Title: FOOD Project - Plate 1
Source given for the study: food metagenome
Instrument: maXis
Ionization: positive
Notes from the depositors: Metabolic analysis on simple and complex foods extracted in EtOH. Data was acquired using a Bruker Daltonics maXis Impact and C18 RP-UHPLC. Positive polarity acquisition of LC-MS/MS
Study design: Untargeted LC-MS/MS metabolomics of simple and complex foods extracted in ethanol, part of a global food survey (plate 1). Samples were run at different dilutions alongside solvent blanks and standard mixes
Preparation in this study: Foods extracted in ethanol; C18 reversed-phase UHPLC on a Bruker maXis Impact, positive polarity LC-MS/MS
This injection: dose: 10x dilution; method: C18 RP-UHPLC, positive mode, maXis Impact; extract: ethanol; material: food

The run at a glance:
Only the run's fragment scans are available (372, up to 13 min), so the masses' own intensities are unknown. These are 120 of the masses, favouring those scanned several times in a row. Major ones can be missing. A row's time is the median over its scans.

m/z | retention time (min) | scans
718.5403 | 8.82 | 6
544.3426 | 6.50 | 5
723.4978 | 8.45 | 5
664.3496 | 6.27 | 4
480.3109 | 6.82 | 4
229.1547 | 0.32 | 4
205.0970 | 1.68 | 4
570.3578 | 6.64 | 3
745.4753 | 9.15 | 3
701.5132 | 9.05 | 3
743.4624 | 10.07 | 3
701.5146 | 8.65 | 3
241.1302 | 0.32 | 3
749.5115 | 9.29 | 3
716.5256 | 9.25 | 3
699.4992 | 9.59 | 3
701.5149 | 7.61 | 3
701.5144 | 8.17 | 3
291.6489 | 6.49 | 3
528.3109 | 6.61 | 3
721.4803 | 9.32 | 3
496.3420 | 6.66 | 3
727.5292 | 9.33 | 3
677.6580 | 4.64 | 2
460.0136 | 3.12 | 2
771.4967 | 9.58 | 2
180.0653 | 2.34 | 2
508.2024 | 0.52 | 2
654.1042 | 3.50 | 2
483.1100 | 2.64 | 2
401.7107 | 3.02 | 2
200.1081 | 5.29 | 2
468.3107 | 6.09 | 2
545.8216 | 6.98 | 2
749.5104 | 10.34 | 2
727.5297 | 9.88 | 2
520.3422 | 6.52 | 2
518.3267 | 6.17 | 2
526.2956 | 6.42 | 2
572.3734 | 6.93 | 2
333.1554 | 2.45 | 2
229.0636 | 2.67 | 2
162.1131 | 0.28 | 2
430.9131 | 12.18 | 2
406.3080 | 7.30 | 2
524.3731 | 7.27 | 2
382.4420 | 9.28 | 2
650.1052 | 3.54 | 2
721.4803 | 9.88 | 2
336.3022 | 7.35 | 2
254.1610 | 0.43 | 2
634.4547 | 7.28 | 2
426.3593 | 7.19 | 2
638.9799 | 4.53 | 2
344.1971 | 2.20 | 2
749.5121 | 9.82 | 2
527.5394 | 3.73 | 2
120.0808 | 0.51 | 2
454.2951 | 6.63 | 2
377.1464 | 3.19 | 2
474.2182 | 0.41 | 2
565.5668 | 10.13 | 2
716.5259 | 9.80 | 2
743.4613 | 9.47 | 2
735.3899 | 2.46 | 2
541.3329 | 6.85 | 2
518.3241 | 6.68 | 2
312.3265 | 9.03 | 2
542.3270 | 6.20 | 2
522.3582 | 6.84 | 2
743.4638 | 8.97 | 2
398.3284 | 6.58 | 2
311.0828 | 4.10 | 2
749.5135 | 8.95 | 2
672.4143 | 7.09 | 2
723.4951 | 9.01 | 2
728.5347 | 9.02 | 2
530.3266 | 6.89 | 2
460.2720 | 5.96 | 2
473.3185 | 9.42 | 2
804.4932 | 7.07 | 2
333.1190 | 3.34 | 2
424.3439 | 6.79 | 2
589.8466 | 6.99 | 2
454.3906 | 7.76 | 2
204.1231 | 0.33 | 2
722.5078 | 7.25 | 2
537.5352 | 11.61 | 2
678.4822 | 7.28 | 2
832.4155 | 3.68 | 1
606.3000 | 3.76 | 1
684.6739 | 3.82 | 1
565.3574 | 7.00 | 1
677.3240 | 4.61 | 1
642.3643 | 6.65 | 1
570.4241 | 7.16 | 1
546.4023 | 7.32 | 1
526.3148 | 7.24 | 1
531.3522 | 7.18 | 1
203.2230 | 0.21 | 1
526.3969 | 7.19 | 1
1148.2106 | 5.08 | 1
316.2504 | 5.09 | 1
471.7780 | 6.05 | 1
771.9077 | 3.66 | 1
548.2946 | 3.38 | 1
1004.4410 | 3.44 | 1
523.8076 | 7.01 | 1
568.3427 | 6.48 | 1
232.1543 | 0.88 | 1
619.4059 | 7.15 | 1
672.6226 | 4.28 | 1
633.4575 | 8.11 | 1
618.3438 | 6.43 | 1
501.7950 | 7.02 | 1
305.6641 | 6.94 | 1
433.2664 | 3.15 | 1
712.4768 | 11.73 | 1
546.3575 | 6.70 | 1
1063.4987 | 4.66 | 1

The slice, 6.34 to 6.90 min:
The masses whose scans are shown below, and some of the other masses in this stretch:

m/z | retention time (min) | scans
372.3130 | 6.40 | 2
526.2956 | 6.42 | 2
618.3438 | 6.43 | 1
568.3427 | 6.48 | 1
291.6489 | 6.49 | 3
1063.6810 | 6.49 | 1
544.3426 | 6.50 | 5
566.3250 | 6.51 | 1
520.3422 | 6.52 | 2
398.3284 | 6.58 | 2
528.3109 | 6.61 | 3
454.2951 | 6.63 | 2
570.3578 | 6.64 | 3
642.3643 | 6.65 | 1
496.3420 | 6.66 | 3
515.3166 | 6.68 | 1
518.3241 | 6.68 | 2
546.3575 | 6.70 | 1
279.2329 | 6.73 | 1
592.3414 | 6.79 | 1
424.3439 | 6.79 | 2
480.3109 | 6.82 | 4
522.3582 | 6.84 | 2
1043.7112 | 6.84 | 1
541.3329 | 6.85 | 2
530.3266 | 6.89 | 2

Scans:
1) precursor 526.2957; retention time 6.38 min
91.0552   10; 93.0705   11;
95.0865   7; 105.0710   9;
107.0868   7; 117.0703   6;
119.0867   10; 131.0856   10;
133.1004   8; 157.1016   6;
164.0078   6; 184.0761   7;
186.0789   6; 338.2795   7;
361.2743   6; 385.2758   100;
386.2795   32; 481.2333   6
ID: Composition C27H45NO7P+; not identified further. Estimated probability 0.99. Likely class: Glycerophospholipids.
Annotated peaks:
- m/z 91.0552 C7H7+
- m/z 93.0705 C7H9+
- m/z 95.0865 C7H11+
- m/z 105.0710 C8H9+
- m/z 107.0868 C8H11+
- m/z 117.0703 C9H9+
- m/z 119.0867 C9H11+
- m/z 131.0856 C10H11+
- m/z 157.1016 C12H13+
- m/z 184.0761 C12H10NO+
- m/z 361.2743 C23H37O3+ loss of C4H8NO4P
- m/z 385.2758 C25H37O3+ loss of C2H8NO4P

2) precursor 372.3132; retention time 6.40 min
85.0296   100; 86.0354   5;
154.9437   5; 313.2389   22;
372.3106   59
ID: Composition C21H42NO4+; not identified further. Estimated probability 0.93.
Annotated peaks:
- m/z 85.0296 C4H5O2+
- m/z 313.2389 C18H33O4+ loss of C3H9N
- m/z 372.3106 C21H42NO4+ (precursor)

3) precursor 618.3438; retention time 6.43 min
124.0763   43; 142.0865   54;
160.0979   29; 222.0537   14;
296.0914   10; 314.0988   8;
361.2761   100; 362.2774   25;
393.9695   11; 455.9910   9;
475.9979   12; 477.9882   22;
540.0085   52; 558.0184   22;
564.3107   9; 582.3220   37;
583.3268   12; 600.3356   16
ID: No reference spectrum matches. No formula scored well. Precursor loses H2O to 600.3356, 2 H2O to 582.3220. Small ions: 160.0979 C7H14NO3+.

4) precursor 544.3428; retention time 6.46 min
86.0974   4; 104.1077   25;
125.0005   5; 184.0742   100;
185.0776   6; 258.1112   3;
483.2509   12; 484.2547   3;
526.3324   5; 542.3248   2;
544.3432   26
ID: [M+H]+ of LPC 20:4, C28H50NO7P (rule-based lipid annotation).
Annotated peaks:
- m/z 86.0974 C5H12N+
- m/z 104.1077 C5H14NO+
- m/z 125.0005 C2H6O4P+
- m/z 184.0742 C5H15NO4P+
- m/z 526.3324 C28H49NO6P+ loss of H2O
- m/z 544.3432 C28H51NO7P+ (precursor)

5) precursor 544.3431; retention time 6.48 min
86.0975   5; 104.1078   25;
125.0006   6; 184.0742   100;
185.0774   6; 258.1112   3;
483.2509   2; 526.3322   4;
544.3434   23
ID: Level 3: LPC 20:4 | C28H50NO7P | [M+H]+.
Annotated peaks:
- m/z 86.0975 C5H12N+
- m/z 104.1078 C5H14NO+
- m/z 125.0006 C2H6O4P+
- m/z 184.0742 C5H15NO4P+
- m/z 526.3322 C28H49NO6P+ loss of H2O
- m/z 544.3434 C28H51NO7P+ (precursor)

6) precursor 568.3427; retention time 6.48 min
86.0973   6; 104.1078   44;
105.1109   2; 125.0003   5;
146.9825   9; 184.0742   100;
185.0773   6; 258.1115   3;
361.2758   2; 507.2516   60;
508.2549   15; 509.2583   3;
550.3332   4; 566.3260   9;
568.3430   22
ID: Likely the lipid LPC 22:6 (C30H50NO7P, [M+H]+). Estimated probability 0.78.
Annotated peaks:
- m/z 86.0973 C5H12N+
- m/z 104.1078 C5H14NO+
- m/z 125.0003 C2H6O4P+
- m/z 184.0742 C5H15NO4P+
- m/z 568.3430 C30H51NO7P+ (precursor)

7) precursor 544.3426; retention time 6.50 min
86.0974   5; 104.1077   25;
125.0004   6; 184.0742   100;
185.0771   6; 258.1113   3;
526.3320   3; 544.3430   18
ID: Lipid: LPC 20:4 (C28H50NO7P, [M+H]+).
Annotated peaks:
- m/z 86.0974 C5H12N+
- m/z 104.1077 C5H14NO+
- m/z 125.0004 C2H6O4P+
- m/z 184.0742 C5H15NO4P+
- m/z 544.3430 C28H51NO7P+ (precursor)

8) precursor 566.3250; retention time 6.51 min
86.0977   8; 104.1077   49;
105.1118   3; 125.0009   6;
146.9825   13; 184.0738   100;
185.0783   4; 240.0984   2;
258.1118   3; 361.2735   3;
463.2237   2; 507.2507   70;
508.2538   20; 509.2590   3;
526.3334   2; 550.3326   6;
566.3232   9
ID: Comes out with scan 4, and together they fit one molecule, C28H50NO7P, as [M+H]+ there and [M+Na]+ here. So this ion is probably C28H50NNaO7P+.
Annotated peaks:
- m/z 86.0977 C5H12N+
- m/z 104.1077 C5H14NO+
- m/z 146.9825 C2H5NaO4P+
- m/z 507.2507 C25H41NaO7P+ loss of C3H9N
- m/z 566.3232 C28H50NNaO7P+ (precursor)

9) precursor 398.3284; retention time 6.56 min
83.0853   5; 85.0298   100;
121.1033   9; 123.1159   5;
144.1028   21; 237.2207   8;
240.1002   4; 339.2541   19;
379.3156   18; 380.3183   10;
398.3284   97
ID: [M+H]+ of CAR 16:1, C23H43NO4 (rule-based lipid annotation).
Annotated peaks:
- m/z 83.0853 C6H11+
- m/z 85.0298 C4H5O2+
- m/z 144.1028 C7H14NO2+
- m/z 339.2541 C20H35O4+ loss of C3H9N
- m/z 380.3183 C23H42NO3+ loss of H2O
- m/z 398.3284 C23H44NO4+ (precursor)

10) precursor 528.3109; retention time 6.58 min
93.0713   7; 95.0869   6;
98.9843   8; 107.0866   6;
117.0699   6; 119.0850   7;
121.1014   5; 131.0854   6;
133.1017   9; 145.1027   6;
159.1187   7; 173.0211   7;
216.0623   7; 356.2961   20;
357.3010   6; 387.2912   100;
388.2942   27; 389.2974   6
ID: Level 3: LPE 22:5 | C27H46NO7P | [M+H]+.
Annotated peaks:
- m/z 93.0713 C7H9+
- m/z 95.0869 C7H11+
- m/z 98.9843 H4O4P+
- m/z 107.0866 C8H11+
- m/z 117.0699 C9H9+
- m/z 121.1014 C9H13+
- m/z 131.0854 C10H11+
- m/z 133.1017 C10H13+
- m/z 145.1027 C11H13+
- m/z 173.0211 C3H10O6P+
- m/z 356.2961 C24H38NO+ loss of C3H9O6P
- m/z 387.2912 C25H39O3+ loss of C2H8NO4P

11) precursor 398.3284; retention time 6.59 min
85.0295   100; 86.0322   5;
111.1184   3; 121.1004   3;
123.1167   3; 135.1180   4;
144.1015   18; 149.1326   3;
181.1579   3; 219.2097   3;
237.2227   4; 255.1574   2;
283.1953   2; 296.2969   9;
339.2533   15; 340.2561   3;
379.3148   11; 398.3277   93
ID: CAR 16:1, C23H43NO4, [M+H]+; acylcarnitine by its class-specific fragments. Double-bond position and branching are not determined.
Annotated peaks:
- m/z 85.0295 C4H5O2+
- m/z 135.1180 C10H15+
- m/z 296.2969 C19H38NO+ loss of C4H6O3
- m/z 339.2533 C20H35O4+ loss of C3H9N
- m/z 398.3277 C23H44NO4+ (precursor)

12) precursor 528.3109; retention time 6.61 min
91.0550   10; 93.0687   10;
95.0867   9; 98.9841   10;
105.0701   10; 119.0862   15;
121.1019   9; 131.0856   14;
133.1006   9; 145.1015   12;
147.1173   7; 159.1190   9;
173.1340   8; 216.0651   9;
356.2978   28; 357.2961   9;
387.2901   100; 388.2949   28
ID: [M+H]+ of LPE 22:5, C27H46NO7P (rule-based lipid annotation).
Annotated peaks:
- m/z 91.0550 C7H7+
- m/z 95.0867 C7H11+
- m/z 98.9841 H4O4P+
- m/z 105.0701 C8H9+
- m/z 119.0862 C9H11+
- m/z 121.1019 C9H13+
- m/z 131.0856 C10H11+
- m/z 145.1015 C11H13+
- m/z 147.1173 C11H15+
- m/z 173.1340 C13H17+
- m/z 216.0651 C5H15NO6P+
- m/z 356.2978 C24H38NO+ loss of C3H9O6P
- m/z 387.2901 C25H39O3+ loss of C2H8NO4P

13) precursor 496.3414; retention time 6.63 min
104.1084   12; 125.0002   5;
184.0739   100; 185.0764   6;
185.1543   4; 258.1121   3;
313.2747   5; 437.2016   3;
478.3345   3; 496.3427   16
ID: Level 3: LPC 16:0 | C24H50NO7P | [M+H]+.
Annotated peaks:
- m/z 104.1084 C5H14NO+
- m/z 125.0002 C2H6O4P+
- m/z 184.0739 C5H15NO4P+
- m/z 313.2747 C19H37O3+ loss of C5H14NO4P
- m/z 496.3427 C24H51NO7P+ (precursor)

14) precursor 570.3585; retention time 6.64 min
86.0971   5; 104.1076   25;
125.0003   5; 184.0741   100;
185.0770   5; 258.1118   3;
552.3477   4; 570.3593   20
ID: Level 3: LPC 22:5 | C30H52NO7P | [M+H]+.
Annotated peaks:
- m/z 86.0971 C5H12N+
- m/z 104.1076 C5H14NO+
- m/z 125.0003 C2H6O4P+
- m/z 184.0741 C5H15NO4P+
- m/z 570.3593 C30H53NO7P+ (precursor)

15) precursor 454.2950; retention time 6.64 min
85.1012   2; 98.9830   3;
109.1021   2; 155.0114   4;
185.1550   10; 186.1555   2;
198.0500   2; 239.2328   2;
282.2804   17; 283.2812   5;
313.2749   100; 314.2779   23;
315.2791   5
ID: [M+H]+ of LPE 16:0, C21H44NO7P (rule-based lipid annotation).
Annotated peaks:
- m/z 185.1550 C11H21O2+
- m/z 282.2804 C18H36NO+ loss of C3H9O6P
- m/z 313.2749 C19H37O3+ loss of C2H8NO4P

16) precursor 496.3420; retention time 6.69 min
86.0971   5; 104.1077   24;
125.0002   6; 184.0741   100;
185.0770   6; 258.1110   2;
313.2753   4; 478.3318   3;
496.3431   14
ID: [M+H]+ of LPC 16:0, C24H50NO7P (rule-based lipid annotation).
Annotated peaks:
- m/z 86.0971 C5H12N+
- m/z 104.1077 C5H14NO+
- m/z 125.0002 C2H6O4P+
- m/z 184.0741 C5H15NO4P+
- m/z 313.2753 C19H37O3+ loss of C5H14NO4P
- m/z 496.3431 C24H51NO7P+ (precursor)

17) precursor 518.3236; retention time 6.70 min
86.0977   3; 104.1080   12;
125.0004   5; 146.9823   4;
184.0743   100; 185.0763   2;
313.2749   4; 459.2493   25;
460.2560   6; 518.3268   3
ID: Appears at about the same time as scan 13, and the two masses fit one molecule, C24H50NO7P, as [M+H]+ there and [M+Na]+ here. That would make the ion C24H50NNaO7P+.
Annotated peaks:
- m/z 104.1080 C5H14NO+
- m/z 459.2493 C21H41NaO7P+ loss of C3H9N
- m/z 518.3268 C24H50NNaO7P+ (precursor)

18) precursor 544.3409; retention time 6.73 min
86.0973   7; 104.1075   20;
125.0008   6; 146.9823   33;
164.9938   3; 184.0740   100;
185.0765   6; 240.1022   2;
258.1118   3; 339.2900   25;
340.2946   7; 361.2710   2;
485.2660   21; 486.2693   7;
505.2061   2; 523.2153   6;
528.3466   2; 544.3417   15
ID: Composition C26H52NNaO7P+; not identified further. Estimated probability 0.95.
Annotated peaks:
- m/z 86.0973 C5H12N+
- m/z 104.1075 C5H14NO+
- m/z 146.9823 C2H5NaO4P+
- m/z 485.2660 C23H43NaO7P+ loss of C3H9N
- m/z 544.3417 C26H52NNaO7P+ (precursor)

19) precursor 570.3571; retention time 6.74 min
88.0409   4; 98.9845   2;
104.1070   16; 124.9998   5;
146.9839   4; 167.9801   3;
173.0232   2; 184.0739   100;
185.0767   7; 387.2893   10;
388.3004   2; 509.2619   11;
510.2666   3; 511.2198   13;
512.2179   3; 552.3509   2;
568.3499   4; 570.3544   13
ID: Likely the lipid LPC 22:5 (C30H52NO7P, [M+H]+). Estimated probability 0.86.
Annotated peaks:
- m/z 104.1070 C5H14NO+
- m/z 124.9998 C2H6O4P+
- m/z 184.0739 C5H15NO4P+
- m/z 387.2893 C25H39O3+ loss of C5H14NO4P

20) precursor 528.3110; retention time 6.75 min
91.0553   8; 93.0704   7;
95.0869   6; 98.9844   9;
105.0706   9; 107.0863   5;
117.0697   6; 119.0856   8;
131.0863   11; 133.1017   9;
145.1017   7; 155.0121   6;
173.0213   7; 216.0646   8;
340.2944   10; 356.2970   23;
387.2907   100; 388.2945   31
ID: [M+H]+ of LPE 22:5, C27H46NO7P (rule-based lipid annotation).
Annotated peaks:
- m/z 91.0553 C7H7+
- m/z 93.0704 C7H9+
- m/z 95.0869 C7H11+
- m/z 98.9844 H4O4P+
- m/z 105.0706 C8H9+
- m/z 107.0863 C8H11+
- m/z 117.0697 C9H9+
- m/z 119.0856 C9H11+
- m/z 131.0863 C10H11+
- m/z 133.1017 C10H13+
- m/z 145.1017 C11H13+
- m/z 155.0121 C3H8O5P+
- m/z 173.0213 C3H10O6P+
- m/z 216.0646 C5H15NO6P+
- m/z 356.2970 C24H38NO+ loss of C3H9O6P
- m/z 387.2907 C25H39O3+ loss of C2H8NO4P

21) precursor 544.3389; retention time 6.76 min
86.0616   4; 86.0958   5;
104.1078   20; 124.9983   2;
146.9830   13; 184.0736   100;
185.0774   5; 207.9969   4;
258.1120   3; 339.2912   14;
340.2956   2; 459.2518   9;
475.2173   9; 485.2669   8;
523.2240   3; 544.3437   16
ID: Composition C26H52NNaO7P+; not identified further. Estimated probability 0.95.
Annotated peaks:
- m/z 104.1078 C5H14NO+
- m/z 146.9830 C2H5NaO4P+
- m/z 339.2912 C21H39O3+
- m/z 459.2518 C21H41NaO7P+ loss of C5H11N
- m/z 485.2669 C23H43NaO7P+ loss of C3H9N
- m/z 544.3437 C26H52NNaO7P+ (precursor)

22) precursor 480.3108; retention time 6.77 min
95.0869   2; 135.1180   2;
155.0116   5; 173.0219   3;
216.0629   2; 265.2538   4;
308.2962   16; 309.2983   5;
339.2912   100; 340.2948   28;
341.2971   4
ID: Level 3: LPE 18:1 | C23H46NO7P | [M+H]+.
Annotated peaks:
- m/z 155.0116 C3H8O5P+
- m/z 308.2962 C20H38NO+ loss of C3H9O6P
- m/z 339.2912 C21H39O3+ loss of C2H8NO4P

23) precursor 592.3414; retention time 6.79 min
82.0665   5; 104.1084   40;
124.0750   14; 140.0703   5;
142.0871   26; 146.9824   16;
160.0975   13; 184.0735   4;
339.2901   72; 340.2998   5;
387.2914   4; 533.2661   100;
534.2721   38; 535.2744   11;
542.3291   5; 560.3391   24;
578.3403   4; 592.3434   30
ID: Tentatively the lipid LPC 22:5 (C30H52NO7P, [M+Na]+). Estimated probability 0.50.
Annotated peaks:
- m/z 82.0665 C5H8N+
- m/z 104.1084 C5H14NO+
- m/z 142.0871 C7H12NO2+
- m/z 146.9824 C2H5NaO4P+
- m/z 160.0975 C7H14NO3+
- m/z 533.2661 C27H43NaO7P+ loss of C3H9N
- m/z 542.3291 C28H49NO7P+ loss of C2H3Na
- m/z 592.3434 C30H52NNaO7P+ (precursor)

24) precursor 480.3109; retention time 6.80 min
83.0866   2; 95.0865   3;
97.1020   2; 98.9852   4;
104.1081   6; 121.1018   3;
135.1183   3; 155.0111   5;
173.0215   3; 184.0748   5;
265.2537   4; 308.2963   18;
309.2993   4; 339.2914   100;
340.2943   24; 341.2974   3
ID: Composition C23H47NO7P+; not identified further. Estimated probability 1.00. Likely class: Glycerophospholipids.
Annotated peaks:
- m/z 104.1081 C5H14NO+
- m/z 155.0111 C3H8O5P+
- m/z 184.0748 C5H15NO4P+
- m/z 308.2963 C20H38NO+ loss of C3H9O6P
- m/z 339.2914 C21H39O3+ loss of C2H8NO4P

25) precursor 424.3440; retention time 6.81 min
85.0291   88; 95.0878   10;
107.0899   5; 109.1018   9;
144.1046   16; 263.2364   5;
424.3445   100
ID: Composition C25H46NO4+; not identified further. A better scan would help confirm this. Estimated probability 0.98.
Annotated peaks:
- m/z 85.0291 C4H5O2+
- m/z 109.1018 C8H13+
- m/z 424.3445 C25H46NO4+ (precursor)

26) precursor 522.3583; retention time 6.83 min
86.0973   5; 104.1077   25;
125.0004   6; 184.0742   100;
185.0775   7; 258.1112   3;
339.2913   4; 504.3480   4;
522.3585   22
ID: lysophosphatidylcholine; LPC 18:1; C26H52NO7P; [M+H]+.
Annotated peaks:
- m/z 86.0973 C5H12N+
- m/z 104.1077 C5H14NO+
- m/z 125.0004 C2H6O4P+
- m/z 184.0742 C5H15NO4P+
- m/z 339.2913 C21H39O3+ loss of C5H14NO4P
- m/z 504.3480 C26H51NO6P+ loss of H2O
- m/z 522.3585 C26H53NO7P+ (precursor)

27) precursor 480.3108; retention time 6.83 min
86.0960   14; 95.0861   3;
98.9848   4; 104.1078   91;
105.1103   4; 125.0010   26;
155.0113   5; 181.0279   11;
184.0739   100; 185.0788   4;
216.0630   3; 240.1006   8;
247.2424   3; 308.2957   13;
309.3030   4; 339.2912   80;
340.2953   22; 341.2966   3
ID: Composition C23H47NO7P+; not identified further. Estimated probability 1.00.
Annotated peaks:
- m/z 86.0960 C5H12N+
- m/z 104.1078 C5H14NO+
- m/z 125.0010 C2H6O4P+
- m/z 155.0113 C3H8O5P+
- m/z 181.0279 C5H10O5P+
- m/z 184.0739 C5H15NO4P+
- m/z 240.1006 C8H19NO5P+
- m/z 308.2957 C20H38NO+ loss of C3H9O6P
- m/z 339.2912 C21H39O3+ loss of C2H8NO4P

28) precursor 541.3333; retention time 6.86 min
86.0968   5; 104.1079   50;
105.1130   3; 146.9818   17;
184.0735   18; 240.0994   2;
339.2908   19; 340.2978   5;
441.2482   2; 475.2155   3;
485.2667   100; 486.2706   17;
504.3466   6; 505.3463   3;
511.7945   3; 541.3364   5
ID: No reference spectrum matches. No formula scored well. Small ions: 104.1079 C5H14NO+, 86.0968 C5H12N+. Commonly read as 104.1079 (choline), though other structures fit.

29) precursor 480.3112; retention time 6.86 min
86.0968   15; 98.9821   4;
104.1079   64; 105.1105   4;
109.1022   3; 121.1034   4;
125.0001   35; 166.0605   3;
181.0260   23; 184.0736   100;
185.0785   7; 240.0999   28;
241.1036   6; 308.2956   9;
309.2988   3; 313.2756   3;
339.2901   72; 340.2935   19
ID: Composition C23H47NO7P+; not identified further. Estimated probability 1.00.
Annotated peaks:
- m/z 86.0968 C5H12N+
- m/z 104.1079 C5H14NO+
- m/z 125.0001 C2H6O4P+
- m/z 181.0260 C5H10O5P+
- m/z 184.0736 C5H15NO4P+
- m/z 240.0999 C8H19NO5P+
- m/z 308.2956 C20H38NO+ loss of C3H9O6P
- m/z 339.2901 C21H39O3+ loss of C2H8NO4P

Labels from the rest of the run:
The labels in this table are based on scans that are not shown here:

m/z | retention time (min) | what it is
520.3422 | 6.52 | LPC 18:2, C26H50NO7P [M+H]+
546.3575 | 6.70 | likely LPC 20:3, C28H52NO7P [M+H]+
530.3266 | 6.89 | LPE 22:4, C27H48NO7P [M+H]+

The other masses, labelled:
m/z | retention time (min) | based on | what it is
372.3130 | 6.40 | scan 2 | C21H42NO4+
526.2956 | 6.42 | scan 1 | C27H45NO7P+
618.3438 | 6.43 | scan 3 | not assigned
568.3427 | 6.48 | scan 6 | likely LPC 22:6, C30H50NO7P [M+H]+
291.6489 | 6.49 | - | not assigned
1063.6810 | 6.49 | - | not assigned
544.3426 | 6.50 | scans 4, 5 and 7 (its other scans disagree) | LPC 20:4, C28H50NO7P [M+H]+
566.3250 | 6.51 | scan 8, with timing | probably [M+Na]+ of the molecule that gives 544.3426 (LPC 20:4)
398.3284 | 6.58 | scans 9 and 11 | CAR 16:1, C23H43NO4 [M+H]+
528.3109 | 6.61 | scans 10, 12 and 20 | LPE 22:5, C27H46NO7P [M+H]+
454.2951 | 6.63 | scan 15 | LPE 16:0, C21H44NO7P [M+H]+
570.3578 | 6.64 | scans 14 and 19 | LPC 22:5, C30H52NO7P [M+H]+
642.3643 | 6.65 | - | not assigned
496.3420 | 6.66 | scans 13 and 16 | LPC 16:0, C24H50NO7P [M+H]+
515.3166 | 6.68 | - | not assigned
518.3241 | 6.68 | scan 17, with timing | probably [M+Na]+ of the molecule that gives 496.3420 (LPC 16:0)
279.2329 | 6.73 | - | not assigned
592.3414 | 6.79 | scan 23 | tentatively LPC 22:5, C30H52NO7P [M+Na]+
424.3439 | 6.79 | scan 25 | probably C25H46NO4+
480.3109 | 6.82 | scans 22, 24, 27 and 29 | LPE 18:1, C23H46NO7P [M+H]+
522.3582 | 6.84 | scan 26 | LPC 18:1, C26H52NO7P [M+H]+
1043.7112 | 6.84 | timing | probably [2M+H]+ of the molecule that gives 522.3582 (LPC 18:1)
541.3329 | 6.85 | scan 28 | not assigned

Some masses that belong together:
- At 6.50 min, 2 masses probably come from one molecule, LPC 20:4 (C28H50NO7P): 544.3426 [M+H]+ and 566.3250 [M+Na]+.
- At 6.66 min, 2 masses probably come from one molecule, LPC 16:0 (C24H50NO7P): 496.3420 [M+H]+ and 518.3241 [M+Na]+.
- At 6.84 min, 2 masses probably come from one molecule, LPC 18:1 (C26H52NO7P): 522.3582 [M+H]+ and 1043.7112 [2M+H]+.